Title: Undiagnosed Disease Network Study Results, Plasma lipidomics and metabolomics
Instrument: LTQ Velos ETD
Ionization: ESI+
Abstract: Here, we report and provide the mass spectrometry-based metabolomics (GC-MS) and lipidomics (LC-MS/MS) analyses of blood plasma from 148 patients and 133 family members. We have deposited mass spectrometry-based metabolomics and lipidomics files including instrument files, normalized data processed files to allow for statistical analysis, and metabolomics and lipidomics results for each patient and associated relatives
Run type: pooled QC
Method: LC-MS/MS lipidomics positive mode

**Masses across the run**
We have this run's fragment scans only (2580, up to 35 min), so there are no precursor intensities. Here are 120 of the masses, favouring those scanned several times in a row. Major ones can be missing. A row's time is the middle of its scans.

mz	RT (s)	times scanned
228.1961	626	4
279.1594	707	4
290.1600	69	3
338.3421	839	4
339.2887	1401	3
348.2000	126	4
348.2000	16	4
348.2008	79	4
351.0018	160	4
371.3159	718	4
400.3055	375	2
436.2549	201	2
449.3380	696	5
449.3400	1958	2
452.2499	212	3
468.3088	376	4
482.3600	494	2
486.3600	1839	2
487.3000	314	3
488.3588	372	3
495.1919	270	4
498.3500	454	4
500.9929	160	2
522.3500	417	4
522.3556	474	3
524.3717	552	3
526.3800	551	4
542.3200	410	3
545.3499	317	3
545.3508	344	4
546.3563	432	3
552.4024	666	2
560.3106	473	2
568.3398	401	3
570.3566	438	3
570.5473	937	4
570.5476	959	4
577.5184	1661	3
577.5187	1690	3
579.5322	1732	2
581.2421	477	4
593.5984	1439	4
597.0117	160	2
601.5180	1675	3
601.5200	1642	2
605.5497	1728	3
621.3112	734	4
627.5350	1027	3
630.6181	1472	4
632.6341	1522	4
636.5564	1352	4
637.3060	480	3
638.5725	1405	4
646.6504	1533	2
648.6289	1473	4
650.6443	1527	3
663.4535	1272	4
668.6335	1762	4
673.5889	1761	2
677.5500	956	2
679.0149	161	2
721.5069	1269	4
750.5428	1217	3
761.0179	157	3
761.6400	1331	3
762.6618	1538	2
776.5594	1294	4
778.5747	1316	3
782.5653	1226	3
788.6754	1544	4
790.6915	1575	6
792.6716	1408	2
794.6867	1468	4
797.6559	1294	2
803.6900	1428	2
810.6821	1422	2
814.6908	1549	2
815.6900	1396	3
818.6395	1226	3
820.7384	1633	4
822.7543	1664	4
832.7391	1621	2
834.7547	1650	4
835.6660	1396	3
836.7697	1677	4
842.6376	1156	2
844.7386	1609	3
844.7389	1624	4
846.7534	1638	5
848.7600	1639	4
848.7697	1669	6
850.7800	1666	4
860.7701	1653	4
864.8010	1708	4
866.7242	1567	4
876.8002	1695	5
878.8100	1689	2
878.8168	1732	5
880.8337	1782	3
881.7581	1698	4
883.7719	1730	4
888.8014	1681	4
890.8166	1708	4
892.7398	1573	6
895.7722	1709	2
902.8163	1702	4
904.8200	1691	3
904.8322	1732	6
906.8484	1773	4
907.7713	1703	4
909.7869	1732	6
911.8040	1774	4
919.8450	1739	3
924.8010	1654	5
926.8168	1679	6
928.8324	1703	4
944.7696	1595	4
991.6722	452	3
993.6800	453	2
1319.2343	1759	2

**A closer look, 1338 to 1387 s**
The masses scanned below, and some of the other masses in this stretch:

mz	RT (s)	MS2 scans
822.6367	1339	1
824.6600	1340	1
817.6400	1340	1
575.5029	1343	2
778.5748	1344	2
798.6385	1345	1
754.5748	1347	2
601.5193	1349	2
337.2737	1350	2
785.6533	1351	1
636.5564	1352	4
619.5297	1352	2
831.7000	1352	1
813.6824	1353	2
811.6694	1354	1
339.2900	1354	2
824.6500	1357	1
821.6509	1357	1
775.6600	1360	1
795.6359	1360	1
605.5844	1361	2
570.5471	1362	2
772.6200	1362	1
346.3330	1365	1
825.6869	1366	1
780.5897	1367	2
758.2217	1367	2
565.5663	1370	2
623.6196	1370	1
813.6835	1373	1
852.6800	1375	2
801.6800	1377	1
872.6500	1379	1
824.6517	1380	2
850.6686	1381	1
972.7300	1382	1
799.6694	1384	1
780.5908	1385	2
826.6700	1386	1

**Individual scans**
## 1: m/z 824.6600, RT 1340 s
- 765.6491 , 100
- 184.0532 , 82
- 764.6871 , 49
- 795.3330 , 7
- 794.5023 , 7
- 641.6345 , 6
Ion formula probably C45H92N3NaO6P+. Another ion of the same compound would help confirm this.

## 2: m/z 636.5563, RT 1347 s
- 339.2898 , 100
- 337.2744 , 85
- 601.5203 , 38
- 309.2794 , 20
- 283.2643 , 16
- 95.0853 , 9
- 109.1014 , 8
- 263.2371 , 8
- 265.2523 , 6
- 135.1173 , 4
Level 3: DG 18:1_18:2 | C39H70O5 | [M+NH4]+. Chain lengths come from the fragments; sn-positions and double-bond positions are open.
Peak formulas, by exact mass:
  95.0853 = C7H11+
  109.1014 = C8H13+
  135.1173 = C10H15+
  263.2371 = C18H31O+
  265.2523 = C18H33O+
  283.2643 = C18H35O2+
  309.2794 = C20H37O2+
  337.2744 = C21H37O3+
  339.2898 = C21H39O3+
  601.5203 = C39H69O4+ (H2O + NH3 lost)

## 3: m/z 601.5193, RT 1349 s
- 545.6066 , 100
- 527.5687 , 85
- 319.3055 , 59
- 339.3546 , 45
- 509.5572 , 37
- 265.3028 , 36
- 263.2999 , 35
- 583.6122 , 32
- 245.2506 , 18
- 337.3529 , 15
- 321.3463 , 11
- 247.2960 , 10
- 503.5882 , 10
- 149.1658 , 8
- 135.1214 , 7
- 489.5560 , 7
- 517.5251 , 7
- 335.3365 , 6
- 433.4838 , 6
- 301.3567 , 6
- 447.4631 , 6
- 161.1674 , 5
Comes out with scan 2, and together they fit one molecule, C39H70O5, as [M+NH4]+ there and [M+H-H2O]+ here. So this ion is probably C39H69O4+.

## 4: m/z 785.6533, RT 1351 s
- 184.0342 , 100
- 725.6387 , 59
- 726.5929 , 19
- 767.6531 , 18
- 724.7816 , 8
Ion formula probably C45H90N2O6P+. This scan alone may not settle the call.

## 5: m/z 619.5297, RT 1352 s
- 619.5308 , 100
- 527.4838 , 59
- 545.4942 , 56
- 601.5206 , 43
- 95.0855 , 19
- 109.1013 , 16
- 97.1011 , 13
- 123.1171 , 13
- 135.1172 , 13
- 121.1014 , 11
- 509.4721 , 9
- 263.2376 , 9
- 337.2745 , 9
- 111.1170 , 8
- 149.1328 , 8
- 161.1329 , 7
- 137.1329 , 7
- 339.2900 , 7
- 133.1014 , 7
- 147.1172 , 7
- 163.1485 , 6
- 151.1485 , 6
Comes out with scan 2, and the two masses fit one molecule, C39H70O5, as [M+NH4]+ there and [M+H]+ here. So this ion is probably C39H71O5+.
Peak formulas, by exact mass:
  95.0855 = C7H11+
  97.1011 = C7H13+
  109.1013 = C8H13+
  111.1170 = C8H15+
  121.1014 = C9H13+
  123.1171 = C9H15+
  133.1014 = C10H13+
  135.1172 = C10H15+
  137.1329 = C10H17+
  147.1172 = C11H15+
  149.1328 = C11H17+
  151.1485 = C11H19+
  161.1329 = C12H17+
  163.1485 = C12H19+
  263.2376 = C18H31O+
  337.2745 = C21H37O3+
  339.2900 = C21H39O3+
  509.4721 = C36H61O+
  527.4838 = C36H63O2+ (C3H8O3 lost)
  545.4942 = C36H65O3+ (C3H6O2 lost)
  601.5206 = C39H69O4+ (H2O lost)
  619.5308 = precursor

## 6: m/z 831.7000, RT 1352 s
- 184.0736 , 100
Ion formula probably C47H96N2O7P+. (p = 0.60).
Peak formulas, by exact mass:
  184.0736 = C5H15NO4P+

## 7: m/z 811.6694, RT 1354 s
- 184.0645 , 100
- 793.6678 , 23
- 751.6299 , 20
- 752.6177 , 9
Probably SM 42:3;O2, C47H91N2O6P, as [M+H]+. This scan alone may not settle the call. (p = 0.75)

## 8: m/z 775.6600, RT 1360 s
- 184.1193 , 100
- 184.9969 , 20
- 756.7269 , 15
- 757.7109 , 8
Ion formula probably C44H90N2O6P+. The selected precursor is its M+2 isotope peak.

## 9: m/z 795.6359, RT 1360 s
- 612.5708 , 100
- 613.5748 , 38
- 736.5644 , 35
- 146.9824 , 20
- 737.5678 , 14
Ion C44H89N2NaO6P+, likely [M+Na]+ of C44H89N2O6P; structure open. (p = 0.78).
Peak formulas, by exact mass:
  146.9824 = C2H5NaO4P+
  736.5644 = C41H80NNaO6P+ (C3H9N lost)

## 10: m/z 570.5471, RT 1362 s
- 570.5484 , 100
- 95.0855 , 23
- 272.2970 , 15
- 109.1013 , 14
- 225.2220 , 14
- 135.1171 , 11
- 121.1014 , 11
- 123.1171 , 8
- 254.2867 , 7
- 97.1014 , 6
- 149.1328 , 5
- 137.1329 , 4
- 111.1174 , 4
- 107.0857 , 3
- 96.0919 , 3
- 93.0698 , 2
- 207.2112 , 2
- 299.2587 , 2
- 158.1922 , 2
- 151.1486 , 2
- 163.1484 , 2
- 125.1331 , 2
Ion formula probably C35H72NO4+. This scan alone may not settle the call. (p = 0.77).
Peak formulas, by exact mass:
  93.0698 = C7H9+
  95.0855 = C7H11+
  97.1014 = C7H13+
  107.0857 = C8H11+
  109.1013 = C8H13+
  111.1174 = C8H15+
  121.1014 = C9H13+
  123.1171 = C9H15+
  125.1331 = C9H17+
  135.1171 = C10H15+
  137.1329 = C10H17+
  149.1328 = C11H17+
  151.1486 = C11H19+
  163.1484 = C12H19+
  207.2112 = C15H27+
  225.2220 = C15H29O+
  299.2587 = C18H35O3+
  570.5484 = precursor

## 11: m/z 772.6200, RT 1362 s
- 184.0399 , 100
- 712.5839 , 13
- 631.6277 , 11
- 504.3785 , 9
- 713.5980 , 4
Ion C44H87NO7P+, likely [M+H]+ of C44H86NO7P; structure open. (p = 0.78). Class: Glycerophospholipids. This scan alone may not settle the call.
Peak formulas, by exact mass:
  184.0399 = C11H6NO2+

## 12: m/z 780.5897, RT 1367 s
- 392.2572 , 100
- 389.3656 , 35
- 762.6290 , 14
Probably PE 40:3, C45H84NO8P, as [M+H-H2O]+. (p = 0.72).
Peak formulas, by exact mass:
  389.3656 = C26H47NO+•

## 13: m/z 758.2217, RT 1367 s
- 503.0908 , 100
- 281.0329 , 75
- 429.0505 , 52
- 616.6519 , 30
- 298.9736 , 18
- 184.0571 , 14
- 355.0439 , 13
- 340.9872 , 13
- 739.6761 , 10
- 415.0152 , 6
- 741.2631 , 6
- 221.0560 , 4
Likely siloxane background ion. This scan alone may not settle the call. (p = 0.93)

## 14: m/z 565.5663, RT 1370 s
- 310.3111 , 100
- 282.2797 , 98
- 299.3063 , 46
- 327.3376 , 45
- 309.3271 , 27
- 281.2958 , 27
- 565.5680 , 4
[M+H]+ of C36H72N2O2; probably N-[2-(hexadecanoylamino)ethyl]octadecanamide, CCCCCCCCCCCCCCCCCC(=O)NCCNC(=O)CCCCCCCCCCCCCCC or a near isomer. (p = 0.73).
Peak formulas, by exact mass:
  281.2958 = C18H37N2+
  282.2797 = C18H36NO+
  299.3063 = C18H39N2O+
  309.3271 = C20H41N2+
  310.3111 = C20H40NO+
  327.3376 = C20H43N2O+
  565.5680 = precursor

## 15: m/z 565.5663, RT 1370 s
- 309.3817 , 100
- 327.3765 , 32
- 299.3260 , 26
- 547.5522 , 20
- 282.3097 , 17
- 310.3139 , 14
Ion formula probably C36H73N2O2+. This scan alone may not settle the call. Much of the strong signal is not assigned to this ion.

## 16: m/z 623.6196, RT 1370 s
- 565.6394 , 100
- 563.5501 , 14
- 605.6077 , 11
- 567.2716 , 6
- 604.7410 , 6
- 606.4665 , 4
Likely inorganic or metal-containing ion. This scan alone may not settle the call. (p = 0.78)

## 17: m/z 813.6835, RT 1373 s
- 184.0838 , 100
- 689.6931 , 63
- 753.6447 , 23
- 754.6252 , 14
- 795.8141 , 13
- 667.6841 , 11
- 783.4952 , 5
Tentatively the lipid SM 42:1;O3 (C47H95N2O7P, [M+H-H2O]+). (p = 0.60).
Peak formulas, by exact mass:
  184.0838 = C8H12N2O3+•
  689.6931 = C45H89N2O2+ (C2H5O4P lost)

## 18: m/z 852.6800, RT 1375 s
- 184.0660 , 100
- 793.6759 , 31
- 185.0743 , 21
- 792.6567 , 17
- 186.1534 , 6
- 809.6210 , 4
Ion formula probably C50H93NO7P+. The selected precursor is its M+2 isotope peak.

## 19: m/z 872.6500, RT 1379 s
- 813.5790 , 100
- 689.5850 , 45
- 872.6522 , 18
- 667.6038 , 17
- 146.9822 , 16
Ion C50H92NNaO7P+, likely [M+Na]+ of C50H92NO7P; structure open. (p = 0.97).
Peak formulas, by exact mass:
  146.9822 = C2H5NaO4P+
  813.5790 = C47H83NaO7P+ (C3H9N lost)
  872.6522 = precursor

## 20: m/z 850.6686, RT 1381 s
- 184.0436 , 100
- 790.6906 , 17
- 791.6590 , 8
Comes out with scan 19, and the two masses fit one molecule, C50H92NO7P, as [M+Na]+ there and [M+H]+ here. So this ion is probably C50H93NO7P+.

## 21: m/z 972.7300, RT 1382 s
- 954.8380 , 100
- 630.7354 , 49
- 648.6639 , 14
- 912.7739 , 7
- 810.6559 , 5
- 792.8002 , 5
Ion formula probably C54H102NO13+. This scan alone may not settle the call.

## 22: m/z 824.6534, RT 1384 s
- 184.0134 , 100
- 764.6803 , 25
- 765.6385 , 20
Ion C48H91NO7P+, likely [M+H]+ of C48H90NO7P; structure open. This scan alone may not settle the call. (p = 0.77).
Peak formulas, by exact mass:
  765.6385 = C46H88NO5P+•

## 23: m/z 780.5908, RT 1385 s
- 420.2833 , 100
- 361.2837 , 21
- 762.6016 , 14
Tentatively the lipid PE 40:3 (C45H84NO8P, [M+H-H2O]+). This scan alone may not settle the call. (p = 0.67)

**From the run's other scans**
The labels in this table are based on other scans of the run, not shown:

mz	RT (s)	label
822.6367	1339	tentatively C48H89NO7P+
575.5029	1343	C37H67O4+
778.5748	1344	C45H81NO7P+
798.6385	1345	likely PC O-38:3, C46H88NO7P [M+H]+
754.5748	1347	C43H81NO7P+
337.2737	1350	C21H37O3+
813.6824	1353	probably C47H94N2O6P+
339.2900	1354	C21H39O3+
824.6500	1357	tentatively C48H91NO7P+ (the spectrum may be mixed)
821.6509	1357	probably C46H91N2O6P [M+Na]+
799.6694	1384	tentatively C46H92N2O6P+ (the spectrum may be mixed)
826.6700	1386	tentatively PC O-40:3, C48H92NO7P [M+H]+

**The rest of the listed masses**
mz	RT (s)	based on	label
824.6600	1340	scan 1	tentatively C45H92N3NaO6P+
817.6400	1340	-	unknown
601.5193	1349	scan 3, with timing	probably [M+H-H2O]+ of the molecule that gives 636.5564 (DG 18:1_18:2)
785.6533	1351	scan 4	tentatively C45H90N2O6P+
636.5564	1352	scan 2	DG 18:1_18:2, C39H70O5 [M+NH4]+
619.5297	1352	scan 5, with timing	probably [M+H]+ of the molecule that gives 636.5564 (DG 18:1_18:2)
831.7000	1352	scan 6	tentatively C47H96N2O7P+
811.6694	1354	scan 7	likely SM 42:3;O2, C47H91N2O6P [M+H]+
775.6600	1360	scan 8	perhaps an isotope peak of C44H90N2O6P+
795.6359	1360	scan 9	probably C44H89N2O6P [M+Na]+
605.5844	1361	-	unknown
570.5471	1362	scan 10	tentatively C35H72NO4+
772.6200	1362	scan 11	probably C44H86NO7P [M+H]+
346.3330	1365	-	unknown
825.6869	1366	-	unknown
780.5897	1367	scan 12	likely PE 40:3, C45H84NO8P [M+H-H2O]+
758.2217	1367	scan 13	probably a siloxane background ion
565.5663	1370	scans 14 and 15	likely N-[2-(hexadecanoylamino)ethyl]octadecanamide or an isomer, C36H72N2O2 [M+H]+, usually a lab contaminant
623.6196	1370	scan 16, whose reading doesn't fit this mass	unknown
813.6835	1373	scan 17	tentatively SM 42:1;O3, C47H95N2O7P [M+H-H2O]+
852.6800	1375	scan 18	perhaps an isotope peak of C50H93NO7P+
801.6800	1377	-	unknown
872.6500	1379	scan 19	probably C50H92NO7P [M+Na]+
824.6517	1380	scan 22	probably C48H90NO7P [M+H]+
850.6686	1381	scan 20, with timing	probably [M+H]+ of the molecule that gives 872.6500 (C50H92NO7P)
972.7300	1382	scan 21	tentatively C54H102NO13+
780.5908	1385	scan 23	tentatively PE 40:3, C45H84NO8P [M+H-H2O]+

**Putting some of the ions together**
- At 1352 s, 3 masses probably come from one molecule, DG 18:1_18:2 (C39H70O5): 636.5564 [M+NH4]+, 619.5297 [M+H]+ and 601.5193 [M+H-H2O]+.
- At 1379 s, 2 masses probably come from one molecule, C50H92NO7P: 872.6500 [M+Na]+ and 850.6686 [M+H]+.